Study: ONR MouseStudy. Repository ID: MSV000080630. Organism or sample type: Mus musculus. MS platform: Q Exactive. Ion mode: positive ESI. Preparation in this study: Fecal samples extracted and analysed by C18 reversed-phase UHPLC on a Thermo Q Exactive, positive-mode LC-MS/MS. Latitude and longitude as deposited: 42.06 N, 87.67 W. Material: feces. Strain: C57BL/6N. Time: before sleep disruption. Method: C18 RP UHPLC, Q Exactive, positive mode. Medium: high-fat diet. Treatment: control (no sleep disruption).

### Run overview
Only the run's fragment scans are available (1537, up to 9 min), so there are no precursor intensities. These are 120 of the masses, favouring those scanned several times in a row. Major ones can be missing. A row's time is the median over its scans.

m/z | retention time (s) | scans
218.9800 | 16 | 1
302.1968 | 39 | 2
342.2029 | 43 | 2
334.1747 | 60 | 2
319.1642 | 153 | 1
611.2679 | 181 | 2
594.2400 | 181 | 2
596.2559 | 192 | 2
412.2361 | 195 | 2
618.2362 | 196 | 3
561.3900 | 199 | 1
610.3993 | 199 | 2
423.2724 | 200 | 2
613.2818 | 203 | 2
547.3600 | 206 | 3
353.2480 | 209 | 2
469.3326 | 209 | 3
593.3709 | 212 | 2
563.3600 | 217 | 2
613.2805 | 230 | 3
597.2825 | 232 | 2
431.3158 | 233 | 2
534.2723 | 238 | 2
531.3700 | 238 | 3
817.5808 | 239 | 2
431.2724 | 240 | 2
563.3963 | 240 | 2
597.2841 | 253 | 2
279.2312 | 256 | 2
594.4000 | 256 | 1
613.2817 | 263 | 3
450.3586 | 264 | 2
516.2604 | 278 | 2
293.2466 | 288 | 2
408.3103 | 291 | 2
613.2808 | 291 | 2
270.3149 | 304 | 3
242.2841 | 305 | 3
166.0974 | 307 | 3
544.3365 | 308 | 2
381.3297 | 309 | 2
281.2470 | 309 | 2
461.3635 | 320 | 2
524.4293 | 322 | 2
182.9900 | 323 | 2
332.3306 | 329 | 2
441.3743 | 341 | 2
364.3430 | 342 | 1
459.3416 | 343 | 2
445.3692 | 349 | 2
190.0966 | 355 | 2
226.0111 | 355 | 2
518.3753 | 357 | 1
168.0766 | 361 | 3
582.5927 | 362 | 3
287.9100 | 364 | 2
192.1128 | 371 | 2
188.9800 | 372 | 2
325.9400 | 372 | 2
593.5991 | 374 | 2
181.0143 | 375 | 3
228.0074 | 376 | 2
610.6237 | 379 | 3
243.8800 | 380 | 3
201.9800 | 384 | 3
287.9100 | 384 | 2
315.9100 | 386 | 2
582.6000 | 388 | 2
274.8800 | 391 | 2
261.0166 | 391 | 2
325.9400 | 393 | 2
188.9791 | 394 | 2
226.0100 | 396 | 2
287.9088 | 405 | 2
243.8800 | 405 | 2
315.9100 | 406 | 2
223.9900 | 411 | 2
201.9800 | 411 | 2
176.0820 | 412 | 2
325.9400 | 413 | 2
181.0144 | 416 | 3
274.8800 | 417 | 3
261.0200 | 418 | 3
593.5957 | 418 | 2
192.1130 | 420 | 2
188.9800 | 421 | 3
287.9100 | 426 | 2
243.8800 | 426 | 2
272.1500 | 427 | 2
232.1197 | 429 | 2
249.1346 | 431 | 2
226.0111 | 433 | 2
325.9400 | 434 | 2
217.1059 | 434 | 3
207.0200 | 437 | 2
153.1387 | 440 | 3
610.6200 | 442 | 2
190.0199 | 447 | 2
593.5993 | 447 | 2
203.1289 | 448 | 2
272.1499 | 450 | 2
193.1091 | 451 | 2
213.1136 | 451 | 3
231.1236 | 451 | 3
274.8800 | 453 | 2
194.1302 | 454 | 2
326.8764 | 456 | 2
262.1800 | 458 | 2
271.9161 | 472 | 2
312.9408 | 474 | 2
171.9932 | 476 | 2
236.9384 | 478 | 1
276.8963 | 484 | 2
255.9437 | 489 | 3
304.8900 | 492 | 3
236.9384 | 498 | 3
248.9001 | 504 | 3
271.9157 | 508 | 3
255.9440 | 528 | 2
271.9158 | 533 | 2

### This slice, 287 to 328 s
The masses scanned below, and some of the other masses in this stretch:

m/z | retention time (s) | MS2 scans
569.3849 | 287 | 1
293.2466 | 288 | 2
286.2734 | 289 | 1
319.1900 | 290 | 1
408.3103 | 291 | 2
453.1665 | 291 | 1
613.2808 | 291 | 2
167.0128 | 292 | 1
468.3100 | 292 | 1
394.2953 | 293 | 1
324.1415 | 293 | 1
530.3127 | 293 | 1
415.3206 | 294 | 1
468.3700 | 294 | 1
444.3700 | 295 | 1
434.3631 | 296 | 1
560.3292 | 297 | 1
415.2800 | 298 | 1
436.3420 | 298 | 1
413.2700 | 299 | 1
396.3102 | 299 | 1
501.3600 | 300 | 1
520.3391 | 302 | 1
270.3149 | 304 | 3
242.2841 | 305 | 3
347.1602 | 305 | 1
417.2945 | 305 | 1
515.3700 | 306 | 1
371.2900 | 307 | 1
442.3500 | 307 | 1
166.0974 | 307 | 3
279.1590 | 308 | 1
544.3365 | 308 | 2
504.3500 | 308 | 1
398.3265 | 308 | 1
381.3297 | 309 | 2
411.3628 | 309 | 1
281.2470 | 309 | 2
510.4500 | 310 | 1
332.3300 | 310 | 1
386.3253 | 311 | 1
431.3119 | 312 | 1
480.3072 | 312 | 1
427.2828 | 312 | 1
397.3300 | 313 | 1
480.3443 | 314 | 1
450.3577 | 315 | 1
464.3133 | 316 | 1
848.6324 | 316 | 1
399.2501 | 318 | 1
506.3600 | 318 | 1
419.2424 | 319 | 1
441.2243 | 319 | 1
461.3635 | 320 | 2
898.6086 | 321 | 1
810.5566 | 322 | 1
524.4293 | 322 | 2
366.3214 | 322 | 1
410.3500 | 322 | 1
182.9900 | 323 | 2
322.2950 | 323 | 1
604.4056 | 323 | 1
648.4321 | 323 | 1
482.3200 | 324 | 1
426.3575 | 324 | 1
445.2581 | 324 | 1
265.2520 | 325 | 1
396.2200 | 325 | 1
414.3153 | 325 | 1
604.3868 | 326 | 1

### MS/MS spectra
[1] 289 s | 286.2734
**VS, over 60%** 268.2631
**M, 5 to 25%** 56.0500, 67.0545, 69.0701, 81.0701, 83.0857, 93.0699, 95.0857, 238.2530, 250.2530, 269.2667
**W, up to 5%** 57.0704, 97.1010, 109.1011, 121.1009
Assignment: Ion C17H36NO2+, likely [M+H]+ of C17H35NO2; structure open.
Peak assignments: 56.0500: C3H6N+; 57.0704: C4H9+; 67.0545: C5H7+; 69.0701: C5H9+; 81.0701: C6H9+; 83.0857: C6H11+; 93.0699: C7H9+; 95.0857: C7H11+; 97.1010: C7H13+; 109.1011: C8H13+; 121.1009: C9H13+; 238.2530: C16H32N+; 250.2530: C17H32N+; 268.2631: C17H34NO+

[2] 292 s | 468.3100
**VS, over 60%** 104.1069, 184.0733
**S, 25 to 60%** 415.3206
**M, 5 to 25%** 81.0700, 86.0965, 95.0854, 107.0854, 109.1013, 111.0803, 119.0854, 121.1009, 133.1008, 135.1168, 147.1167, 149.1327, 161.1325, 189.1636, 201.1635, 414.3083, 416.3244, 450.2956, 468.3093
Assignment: lysophosphatidylcholine; LPC 14:0; C22H46NO7P; [M+H]+. Branching and the place of the chain on the backbone are not determined.
Peak assignments: 81.0700: C6H9+; 86.0965: C5H12N+; 95.0854: C7H11+; 104.1069: C5H14NO+; 107.0854: C8H11+; 109.1013: C8H13+; 111.0803: C7H11O+; 119.0854: C9H11+; 121.1009: C9H13+; 133.1008: C10H13+; 135.1168: C10H15+; 147.1167: C11H15+; 149.1327: C11H17+; 161.1325: C12H17+; 184.0733: C5H15NO4P+; 189.1636: C14H21+; 201.1635: C15H21+; 450.2956: C22H45NO6P+; 468.3093: C22H47NO7P+ (precursor)

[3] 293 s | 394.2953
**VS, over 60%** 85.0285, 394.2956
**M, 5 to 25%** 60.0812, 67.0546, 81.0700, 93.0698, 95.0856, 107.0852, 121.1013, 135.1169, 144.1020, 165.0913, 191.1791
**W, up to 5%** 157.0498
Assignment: Composition C23H40NO4+; not identified further. Likely class: Fatty Acyls.
Peak assignments: 60.0812: C3H10N+; 67.0546: C5H7+; 81.0700: C6H9+; 85.0285: C4H5O2+; 93.0698: C7H9+; 95.0856: C7H11+; 107.0852: C8H11+; 121.1013: C9H13+; 135.1169: C10H15+; 144.1020: C7H14NO2+; 157.0498: C7H9O4+; 165.0913: C10H13O2+; 191.1791: C14H23+; 394.2956: C23H40NO4+ (precursor)

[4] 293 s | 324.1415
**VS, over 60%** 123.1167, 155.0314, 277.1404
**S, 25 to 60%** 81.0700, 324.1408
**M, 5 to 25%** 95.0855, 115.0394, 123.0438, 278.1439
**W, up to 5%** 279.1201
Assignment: Ion C14H23NNaO6+, likely [M+Na]+ of C14H23NO6; structure open. Likely class: Fatty Acyls.
Peak assignments: 81.0700: C6H9+; 95.0855: C7H11+; 115.0394: C5H7O3+; 123.0438: C7H7O2+; 123.1167: C9H15+; 155.0314: C5H8NaO4+; 279.1201: C13H20NaO5+; 324.1408: C14H23NNaO6+ (precursor)

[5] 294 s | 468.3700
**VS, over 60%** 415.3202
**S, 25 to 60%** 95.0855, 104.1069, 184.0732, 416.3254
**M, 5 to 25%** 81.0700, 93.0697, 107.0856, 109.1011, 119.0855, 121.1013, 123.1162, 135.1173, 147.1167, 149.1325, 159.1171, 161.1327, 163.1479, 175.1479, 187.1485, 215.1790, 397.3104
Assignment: Low-mass fragments fit 163.1479 C12H19+, 161.1327 C12H17+, 159.1171 C12H15+, 149.1325 C11H17+, 147.1167 C11H15+, 135.1173 C10H15+, 123.1162 C9H15+, 121.1013 C9H13+, 119.0855 C9H11+, 109.1011 C8H13+, 107.0856 C8H11+, 104.1069 C5H14NO+, 95.0855 C7H11+, 93.0697 C7H9+, 81.0700 C6H9+.

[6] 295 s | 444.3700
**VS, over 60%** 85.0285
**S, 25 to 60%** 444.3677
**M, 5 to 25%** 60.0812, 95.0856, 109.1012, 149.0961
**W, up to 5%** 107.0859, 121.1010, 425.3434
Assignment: Level 3: CAR 18:0;O | C25H49NO5 | [M+H]+. Only the carbons, unsaturation and extra oxygens of the chain are known.
Peak assignments: 60.0812: C3H10N+; 85.0285: C4H5O2+; 95.0856: C7H11+; 107.0859: C8H11+; 109.1012: C8H13+; 121.1010: C9H13+; 149.0961: C10H13O+; 444.3677: C25H50NO5+ (precursor)

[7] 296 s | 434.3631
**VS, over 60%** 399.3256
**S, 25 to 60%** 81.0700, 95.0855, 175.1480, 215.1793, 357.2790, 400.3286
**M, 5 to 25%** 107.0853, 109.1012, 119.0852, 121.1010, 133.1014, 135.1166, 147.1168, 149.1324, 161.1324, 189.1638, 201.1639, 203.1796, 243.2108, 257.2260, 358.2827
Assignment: Composition C27H48NO3+; not identified further. Likely class: Steroids and steroid derivatives.
Peak assignments: 81.0700: C6H9+; 95.0855: C7H11+; 107.0853: C8H11+; 109.1012: C8H13+; 119.0852: C9H11+; 121.1010: C9H13+; 133.1014: C10H13+; 135.1166: C10H15+; 147.1168: C11H15+; 149.1324: C11H17+; 161.1324: C12H17+; 175.1480: C13H19+; 189.1638: C14H21+; 201.1639: C15H21+; 203.1796: C15H23+; 215.1793: C16H23+; 243.2108: C18H27+; 257.2260: C19H29+; 357.2790: C24H37O2+; 399.3256: C27H43O2+

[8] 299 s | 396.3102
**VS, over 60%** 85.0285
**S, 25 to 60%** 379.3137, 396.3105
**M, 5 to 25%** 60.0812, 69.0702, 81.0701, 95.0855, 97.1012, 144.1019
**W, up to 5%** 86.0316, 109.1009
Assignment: Composition C23H42NO4+; not identified further. Likely class: Fatty Acyls.
Peak assignments: 60.0812: C3H10N+; 69.0702: C5H9+; 81.0701: C6H9+; 85.0285: C4H5O2+; 95.0855: C7H11+; 97.1012: C7H13+; 109.1009: C8H13+; 144.1019: C7H14NO2+; 396.3105: C23H42NO4+ (precursor)

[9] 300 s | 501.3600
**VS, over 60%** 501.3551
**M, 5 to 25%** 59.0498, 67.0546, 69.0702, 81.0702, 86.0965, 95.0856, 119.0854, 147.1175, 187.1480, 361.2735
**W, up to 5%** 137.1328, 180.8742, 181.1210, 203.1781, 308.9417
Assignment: Low-mass fragments fit 147.1175 C11H15+, 137.1328 C10H17+, 119.0854 C9H11+, 95.0856 C7H11+, 86.0965 C5H12N+, 81.0702 C6H9+, 69.0702 C5H9+, 67.0546 C5H7+, 59.0498 C3H7O+.

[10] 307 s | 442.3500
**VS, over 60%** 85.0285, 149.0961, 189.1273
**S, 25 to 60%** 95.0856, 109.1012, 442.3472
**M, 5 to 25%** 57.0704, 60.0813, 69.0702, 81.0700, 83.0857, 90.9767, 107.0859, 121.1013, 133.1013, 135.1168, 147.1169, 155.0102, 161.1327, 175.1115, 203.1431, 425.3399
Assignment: CAR 18:1;O, C25H47NO5, [M+H]+; acylcarnitine by its class-specific fragments.
Peak assignments: 57.0704: C4H9+; 60.0813: C3H10N+; 69.0702: C5H9+; 81.0700: C6H9+; 83.0857: C6H11+; 85.0285: C4H5O2+; 95.0856: C7H11+; 107.0859: C8H11+; 109.1012: C8H13+; 121.1013: C9H13+; 133.1013: C10H13+; 135.1168: C10H15+; 147.1169: C11H15+; 149.0961: C10H13O+; 161.1327: C12H17+; 175.1115: C12H15O+; 189.1273: C13H17O+; 203.1431: C14H19O+

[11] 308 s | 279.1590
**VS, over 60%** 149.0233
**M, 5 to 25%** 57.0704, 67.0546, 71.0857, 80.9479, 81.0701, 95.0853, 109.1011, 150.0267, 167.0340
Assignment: C16H22O4, [M+H]+: Dibutyl phthalate or an isomer (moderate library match). CCCCOC(=O)c1ccccc1C(=O)OCCCC Alternative with the same formula: Diisobutyl phthalate (CC(C)COC(=O)c1ccccc1C(=O)OCC(C)C).
Peak assignments: 57.0704: C4H9+; 67.0546: C5H7+; 81.0701: C6H9+; 95.0853: C7H11+; 109.1011: C8H13+; 149.0233: C8H5O3+; 167.0340: C8H7O4+

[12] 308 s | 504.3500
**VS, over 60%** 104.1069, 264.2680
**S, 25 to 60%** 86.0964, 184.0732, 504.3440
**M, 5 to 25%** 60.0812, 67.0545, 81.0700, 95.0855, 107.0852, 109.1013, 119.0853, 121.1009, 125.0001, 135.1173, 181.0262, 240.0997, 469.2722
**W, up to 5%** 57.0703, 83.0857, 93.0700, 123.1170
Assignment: Low-mass fragments fit 135.1173 C10H15+, 121.1009 C9H13+, 119.0853 C9H11+, 109.1013 C8H13+, 107.0852 C8H11+, 104.1069 C5H14NO+, 95.0855 C7H11+, 86.0964 C5H12N+, 81.0700 C6H9+, 67.0545 C5H7+, 60.0812 C3H10N+.

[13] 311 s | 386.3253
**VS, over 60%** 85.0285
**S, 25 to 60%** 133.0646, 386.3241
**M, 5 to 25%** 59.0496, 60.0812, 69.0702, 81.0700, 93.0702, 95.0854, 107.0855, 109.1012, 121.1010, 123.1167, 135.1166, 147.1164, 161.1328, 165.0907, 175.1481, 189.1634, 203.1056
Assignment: Lipid: CAR 15:0 (C22H43NO4, [M+H]+).
Peak assignments: 59.0496: C3H7O+; 60.0812: C3H10N+; 69.0702: C5H9+; 81.0700: C6H9+; 85.0285: C4H5O2+; 93.0702: C7H9+; 95.0854: C7H11+; 107.0855: C8H11+; 109.1012: C8H13+; 121.1010: C9H13+; 123.1167: C9H15+; 133.0646: C9H9O+; 135.1166: C10H15+; 147.1164: C11H15+; 161.1328: C12H17+; 165.0907: C10H13O2+; 175.1481: C13H19+; 189.1634: C14H21+; 386.3241: C22H44NO4+ (precursor)

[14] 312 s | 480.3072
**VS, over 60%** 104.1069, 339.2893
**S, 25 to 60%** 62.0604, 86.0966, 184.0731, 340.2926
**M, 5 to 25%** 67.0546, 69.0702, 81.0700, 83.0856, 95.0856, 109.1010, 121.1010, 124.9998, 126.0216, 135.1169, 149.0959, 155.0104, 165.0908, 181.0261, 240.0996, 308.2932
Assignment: Elutes with scan 10, and the two masses fit one molecule, C25H47NO5, as [M+H]+ there and [M+K]+ here. From this scan alone: Composition C23H47NO7P+; not identified further. Likely class: Glycerophospholipids.
Peak assignments: 62.0604: C2H8NO+; 67.0546: C5H7+; 69.0702: C5H9+; 81.0700: C6H9+; 83.0856: C6H11+; 86.0966: C5H12N+; 95.0856: C7H11+; 104.1069: C5H14NO+; 109.1010: C8H13+; 121.1010: C9H13+; 124.9998: C2H6O4P+; 135.1169: C10H15+; 149.0959: C10H13O+; 155.0104: C3H8O5P+; 165.0908: C10H13O2+; 181.0261: C5H10O5P+; 184.0731: C5H15NO4P+; 240.0996: C8H19NO5P+; 308.2932: C20H38NO+; 339.2893: C21H39O3+

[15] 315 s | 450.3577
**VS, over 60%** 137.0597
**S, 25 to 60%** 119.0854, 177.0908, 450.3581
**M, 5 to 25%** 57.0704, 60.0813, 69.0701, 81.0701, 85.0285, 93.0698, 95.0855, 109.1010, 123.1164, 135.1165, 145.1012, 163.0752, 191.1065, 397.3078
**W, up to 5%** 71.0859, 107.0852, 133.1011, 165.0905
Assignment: Tentative composition C27H48NO4+.
Peak assignments: 57.0704: C4H9+; 69.0701: C5H9+; 71.0859: C5H11+; 81.0701: C6H9+; 85.0285: C4H5O2+; 93.0698: C7H9+; 95.0855: C7H11+; 107.0852: C8H11+; 109.1010: C8H13+; 119.0854: C9H11+; 123.1164: C9H15+; 133.1011: C10H13+; 135.1165: C10H15+; 137.0597: C8H9O2+; 145.1012: C11H13+; 163.0752: C10H11O2+; 165.0905: C10H13O2+; 177.0908: C11H13O2+; 191.1065: C12H15O2+; 397.3078: C27H41O2+; 450.3581: C27H48NO4+ (precursor)

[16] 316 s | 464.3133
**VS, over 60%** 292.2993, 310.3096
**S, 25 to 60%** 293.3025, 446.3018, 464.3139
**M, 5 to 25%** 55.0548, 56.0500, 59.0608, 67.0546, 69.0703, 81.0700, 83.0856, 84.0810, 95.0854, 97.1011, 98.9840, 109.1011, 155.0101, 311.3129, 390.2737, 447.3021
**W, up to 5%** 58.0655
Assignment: Ion C23H47NO6P+, likely [M+H]+ of C23H46NO6P; structure open. Likely class: Glycerophospholipids.
Peak assignments: 55.0548: C4H7+; 56.0500: C3H6N+; 58.0655: C3H8N+; 67.0546: C5H7+; 69.0703: C5H9+; 81.0700: C6H9+; 83.0856: C6H11+; 84.0810: C5H10N+; 95.0854: C7H11+; 97.1011: C7H13+; 98.9840: H4O4P+; 109.1011: C8H13+; 155.0101: C3H8O5P+; 292.2993: C20H38N+; 310.3096: C20H40NO+; 446.3018: C23H45NO5P+; 464.3139: C23H47NO6P+ (precursor)
Ranked candidates for C23H46NO6P [M+H]+: CCCCCC=CCC=CCCCCCCCCNCCOP(=O)(O)OCC(O)CO (in silico) (13%); something else (87%)

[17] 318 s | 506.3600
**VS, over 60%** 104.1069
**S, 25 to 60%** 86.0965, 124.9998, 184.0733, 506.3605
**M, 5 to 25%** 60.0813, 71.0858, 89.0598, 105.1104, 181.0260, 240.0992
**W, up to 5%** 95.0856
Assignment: Lipid LPC O-18:2 (C26H52NO6P, [M+H]+); chains and positions are not fixed.
Peak assignments: 60.0813: C3H10N+; 71.0858: C5H11+; 86.0965: C5H12N+; 95.0856: C7H11+; 104.1069: C5H14NO+; 124.9998: C2H6O4P+; 181.0260: C5H10O5P+; 184.0733: C5H15NO4P+; 240.0992: C8H19NO5P+; 506.3605: C26H53NO6P+ (precursor)

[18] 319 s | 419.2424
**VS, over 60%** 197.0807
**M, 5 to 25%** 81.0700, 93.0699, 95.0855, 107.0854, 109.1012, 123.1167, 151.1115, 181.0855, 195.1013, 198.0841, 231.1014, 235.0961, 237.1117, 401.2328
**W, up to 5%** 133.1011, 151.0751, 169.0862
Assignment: Composition C24H35O6+; not identified further. Likely class: Prenol lipids.
Peak assignments: 81.0700: C6H9+; 93.0699: C7H9+; 95.0855: C7H11+; 107.0854: C8H11+; 109.1012: C8H13+; 123.1167: C9H15+; 133.1011: C10H13+; 151.0751: C9H11O2+; 151.1115: C10H15O+; 169.0862: C9H13O3+; 181.0855: C10H13O3+; 195.1013: C11H15O3+; 197.0807: C10H13O4+; 231.1014: C14H15O3+; 235.0961: C13H15O4+; 237.1117: C13H17O4+; 401.2328: C24H33O5+

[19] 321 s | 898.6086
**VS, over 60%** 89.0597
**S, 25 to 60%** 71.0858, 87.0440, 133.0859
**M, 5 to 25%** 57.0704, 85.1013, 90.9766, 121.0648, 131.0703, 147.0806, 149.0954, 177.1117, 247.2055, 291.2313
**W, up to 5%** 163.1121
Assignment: [M+NH4]+ of C45H84O16; a weak lead is CCCCCCCCCc1ccc(OCCOCCOCCOCCOCCOCCOCCOCCOCCOCCOCCOCCOCCOCCOCCO)cc1 or something close to it.
Peak assignments: 57.0704: C4H9+; 71.0858: C5H11+; 85.1013: C6H13+; 87.0440: C4H7O2+; 89.0597: C4H9O2+; 121.0648: C8H9O+; 131.0703: C6H11O3+; 133.0859: C6H13O3+; 147.0806: C10H11O+; 149.0954: C10H13O+; 163.1121: C11H15O+; 177.1117: C8H17O4+; 247.2055: C17H27O+; 291.2313: C19H31O2+
Ranked candidates for C45H84O16 [M+NH4]+: CCCCCCCCCc1ccc(OCCOCCOCCOCCOCCOCCOCCOCCOCCOCCOCCOCCOCCOCCOCCO)cc1 (39%); CCC(C)CCC(CC)c1ccc(OCCOCCOCCOCCOCCOCCOCCOCCOCCOCCOCCOCCOCCOCCOCCO)cc1 (4%); something else (57%)

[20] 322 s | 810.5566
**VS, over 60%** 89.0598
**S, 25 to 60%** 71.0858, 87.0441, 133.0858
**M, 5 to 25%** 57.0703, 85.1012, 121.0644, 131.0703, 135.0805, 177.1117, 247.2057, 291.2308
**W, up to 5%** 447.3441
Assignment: Ion C41H80NO14+, likely [M+NH4]+ of C41H76O14; structure open. Likely class: Phenol ethers.
Peak assignments: 57.0703: C4H9+; 71.0858: C5H11+; 85.1012: C6H13+; 87.0441: C4H7O2+; 89.0598: C4H9O2+; 121.0644: C8H9O+; 131.0703: C6H11O3+; 133.0858: C6H13O3+; 135.0805: C9H11O+; 177.1117: C8H17O4+; 247.2057: C17H27O+; 291.2308: C19H31O2+
Ranked candidates for C41H76O14 [M+NH4]+: CCCCCCCCCc1ccc(OCCOCCOCCOCCOCCOCCOCCOCCOCCOCCOCCOCCOCCO)cc1 (46%); CCCCCCC(C)(C)c1ccc(OCCOCCOCCOCCOCCOCCOCCOCCOCCOCCOCCOCCOCCO)cc1 (7%); CCC(C)CCC(CC)c1ccc(OCCOCCOCCOCCOCCOCCOCCOCCOCCOCCOCCOCCOCCO)cc1 (5%); CCCCCC(C)(CC)c1ccc(OCCOCCOCCOCCOCCOCCOCCOCCOCCOCCOCCOCCOCCO)cc1 (4%); something else (38%)

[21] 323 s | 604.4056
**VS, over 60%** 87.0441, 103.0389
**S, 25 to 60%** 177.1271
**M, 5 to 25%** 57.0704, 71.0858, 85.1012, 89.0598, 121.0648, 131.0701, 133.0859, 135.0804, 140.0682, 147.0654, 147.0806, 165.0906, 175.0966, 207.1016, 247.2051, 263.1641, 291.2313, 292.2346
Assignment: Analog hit: Nonoxynol-9 | CCCCCCCCCc1ccc(OCCOCCOCCOCCOCCOCCOCCOCCOCCO)cc1 | [M+NH4]+ | delta -30.0470 | -C2H6. Likely C31H54O10, observed as [M+NH4]+. The scaffold is a hypothesis.
Peak assignments: 57.0704: C4H9+; 71.0858: C5H11+; 85.1012: C6H13+; 87.0441: C4H7O2+; 89.0598: C4H9O2+; 103.0389: C4H7O3+; 121.0648: C8H9O+; 131.0701: C6H11O3+; 133.0859: C6H13O3+; 135.0804: C9H11O+; 147.0654: C6H11O4+; 147.0806: C10H11O+; 165.0906: C10H13O2+; 175.0966: C8H15O4+; 247.2051: C17H27O+; 291.2313: C19H31O2+

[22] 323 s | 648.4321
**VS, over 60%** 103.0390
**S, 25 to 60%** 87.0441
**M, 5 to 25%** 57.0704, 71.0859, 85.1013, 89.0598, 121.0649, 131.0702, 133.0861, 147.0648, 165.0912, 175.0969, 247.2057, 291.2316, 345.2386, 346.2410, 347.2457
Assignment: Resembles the [M+NH4]+ spectrum of Nonoxynol-9 (CCCCCCCCCc1ccc(OCCOCCOCCOCCOCCOCCOCCOCCOCCO)cc1, m/z 634.4525); the precursor differs by +O -H2. Ion C33H62NO11+, neutral C33H58O11. The formula is firmer than the structure.
Peak assignments: 57.0704: C4H9+; 71.0859: C5H11+; 85.1013: C6H13+; 87.0441: C4H7O2+; 89.0598: C4H9O2+; 103.0390: C4H7O3+; 121.0649: C8H9O+; 131.0702: C6H11O3+; 133.0861: C6H13O3+; 147.0648: C6H11O4+; 165.0912: C10H13O2+; 175.0969: C8H15O4+; 247.2057: C17H27O+; 291.2316: C19H31O2+

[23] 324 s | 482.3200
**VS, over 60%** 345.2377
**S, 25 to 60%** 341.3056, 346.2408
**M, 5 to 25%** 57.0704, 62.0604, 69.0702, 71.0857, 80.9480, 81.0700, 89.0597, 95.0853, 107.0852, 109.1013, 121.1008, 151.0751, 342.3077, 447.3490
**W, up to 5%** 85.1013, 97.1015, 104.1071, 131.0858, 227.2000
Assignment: Low-mass fragments fit 121.1008 C9H13+, 109.1013 C8H13+, 107.0852 C8H11+, 95.0853 C7H11+, 89.0597 C4H9O2+, 81.0700 C6H9+, 71.0857 C5H11+, 69.0702 C5H9+, 62.0604 C2H8NO+, 57.0704 C4H9+.

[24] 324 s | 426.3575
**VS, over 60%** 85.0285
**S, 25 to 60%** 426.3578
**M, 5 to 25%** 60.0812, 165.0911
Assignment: Composition C25H48NO4+; not identified further. Likely class: Fatty Acyls.
Peak assignments: 60.0812: C3H10N+; 85.0285: C4H5O2+; 165.0911: C10H13O2+; 426.3578: C25H48NO4+ (precursor)

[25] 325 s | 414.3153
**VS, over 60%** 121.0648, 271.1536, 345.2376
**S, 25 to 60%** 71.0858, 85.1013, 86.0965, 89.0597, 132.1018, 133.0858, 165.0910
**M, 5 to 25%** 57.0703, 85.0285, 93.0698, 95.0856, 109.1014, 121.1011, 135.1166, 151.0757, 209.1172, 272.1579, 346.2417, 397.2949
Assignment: Low-mass fragments fit 135.1166 C10H15+, 121.1011 C9H13+, 109.1014 C8H13+, 95.0856 C7H11+, 93.0698 C7H9+, 89.0597 C4H9O2+, 86.0965 C5H12N+, 85.1013 C6H13+, 85.0285 C4H5O2+, 71.0858 C5H11+, 57.0703 C4H9+.

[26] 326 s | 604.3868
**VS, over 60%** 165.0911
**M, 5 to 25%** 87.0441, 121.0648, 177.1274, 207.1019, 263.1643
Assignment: Formula candidates: C34H54NO8+ 0.11. Low-mass fragments fit 87.0441 C4H7O2+.

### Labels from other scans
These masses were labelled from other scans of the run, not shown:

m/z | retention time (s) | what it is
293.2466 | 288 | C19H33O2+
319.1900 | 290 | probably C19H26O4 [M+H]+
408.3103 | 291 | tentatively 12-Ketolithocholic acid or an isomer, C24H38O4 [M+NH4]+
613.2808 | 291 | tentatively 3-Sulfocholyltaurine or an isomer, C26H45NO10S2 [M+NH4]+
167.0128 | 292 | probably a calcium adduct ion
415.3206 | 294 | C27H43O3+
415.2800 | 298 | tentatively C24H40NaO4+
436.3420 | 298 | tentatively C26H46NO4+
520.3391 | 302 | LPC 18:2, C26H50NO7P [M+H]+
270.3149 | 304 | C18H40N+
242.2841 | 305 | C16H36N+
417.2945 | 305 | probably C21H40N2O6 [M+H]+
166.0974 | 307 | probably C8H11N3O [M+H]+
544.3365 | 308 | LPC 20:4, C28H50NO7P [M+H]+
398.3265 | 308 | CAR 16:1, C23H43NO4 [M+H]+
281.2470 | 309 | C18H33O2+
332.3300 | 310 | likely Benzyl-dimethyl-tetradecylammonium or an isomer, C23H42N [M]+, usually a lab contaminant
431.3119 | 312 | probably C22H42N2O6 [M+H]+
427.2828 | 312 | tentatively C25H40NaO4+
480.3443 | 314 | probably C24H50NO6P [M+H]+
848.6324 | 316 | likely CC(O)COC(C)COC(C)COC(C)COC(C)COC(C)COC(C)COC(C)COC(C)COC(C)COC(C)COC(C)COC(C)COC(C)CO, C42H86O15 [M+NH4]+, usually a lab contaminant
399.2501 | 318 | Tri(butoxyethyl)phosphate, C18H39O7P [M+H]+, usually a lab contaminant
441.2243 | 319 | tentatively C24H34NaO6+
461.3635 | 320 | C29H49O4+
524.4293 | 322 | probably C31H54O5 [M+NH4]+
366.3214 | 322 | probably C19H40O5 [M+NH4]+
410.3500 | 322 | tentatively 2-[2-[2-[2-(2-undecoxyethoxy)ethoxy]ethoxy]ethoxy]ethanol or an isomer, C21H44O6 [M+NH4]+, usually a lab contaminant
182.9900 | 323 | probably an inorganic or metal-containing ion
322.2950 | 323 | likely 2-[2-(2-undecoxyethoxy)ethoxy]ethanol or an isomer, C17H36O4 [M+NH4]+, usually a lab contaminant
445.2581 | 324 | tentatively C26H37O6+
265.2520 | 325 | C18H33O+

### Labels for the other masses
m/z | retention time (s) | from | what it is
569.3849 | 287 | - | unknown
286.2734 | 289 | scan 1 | probably C17H35NO2 [M+H]+
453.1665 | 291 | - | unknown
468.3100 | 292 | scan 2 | LPC 14:0, C22H46NO7P [M+H]+
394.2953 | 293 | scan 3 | C23H40NO4+
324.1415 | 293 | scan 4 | probably C14H23NO6 [M+Na]+
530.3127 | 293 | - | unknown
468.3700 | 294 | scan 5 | unknown
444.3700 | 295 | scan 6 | CAR 18:0;O, C25H49NO5 [M+H]+
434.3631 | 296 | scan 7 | C27H48NO3+
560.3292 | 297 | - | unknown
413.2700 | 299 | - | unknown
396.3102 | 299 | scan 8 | C23H42NO4+
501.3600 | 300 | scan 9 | unknown
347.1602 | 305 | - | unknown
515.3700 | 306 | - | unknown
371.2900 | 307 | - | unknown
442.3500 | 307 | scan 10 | CAR 18:1;O, C25H47NO5 [M+H]+
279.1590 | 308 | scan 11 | tentatively Dibutyl phthalate or an isomer, C16H22O4 [M+H]+, usually a lab contaminant
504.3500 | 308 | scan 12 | unknown
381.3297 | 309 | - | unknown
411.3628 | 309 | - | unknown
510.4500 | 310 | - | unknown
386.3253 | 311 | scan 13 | CAR 15:0, C22H43NO4 [M+H]+
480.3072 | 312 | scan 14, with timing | C23H47NO7P+, though it may just be [M+K]+ of the molecule that gives 442.3500 (CAR 18:1;O)
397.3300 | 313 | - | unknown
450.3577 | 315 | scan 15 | tentatively C27H48NO4+
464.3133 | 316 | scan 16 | probably C23H46NO6P [M+H]+
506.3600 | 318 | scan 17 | LPC O-18:2, C26H52NO6P [M+H]+
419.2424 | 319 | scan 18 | C24H35O6+
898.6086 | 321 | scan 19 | tentatively CCCCCCCCCc1ccc(OCCOCCOCCOCCOCCOCCOCCOCCOCCOCCOCCOCCOCCOCCOCCO)cc1 or an isomer, C45H84O16 [M+NH4]+, usually a lab contaminant
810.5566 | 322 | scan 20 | probably C41H76O14 [M+NH4]+
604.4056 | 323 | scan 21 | probably C31H54O10 [M+NH4]+
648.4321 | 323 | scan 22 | probably C33H58O11 [M+NH4]+
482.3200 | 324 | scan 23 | unknown
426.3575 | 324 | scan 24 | C25H48NO4+
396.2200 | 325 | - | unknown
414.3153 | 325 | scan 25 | unknown
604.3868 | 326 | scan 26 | unknown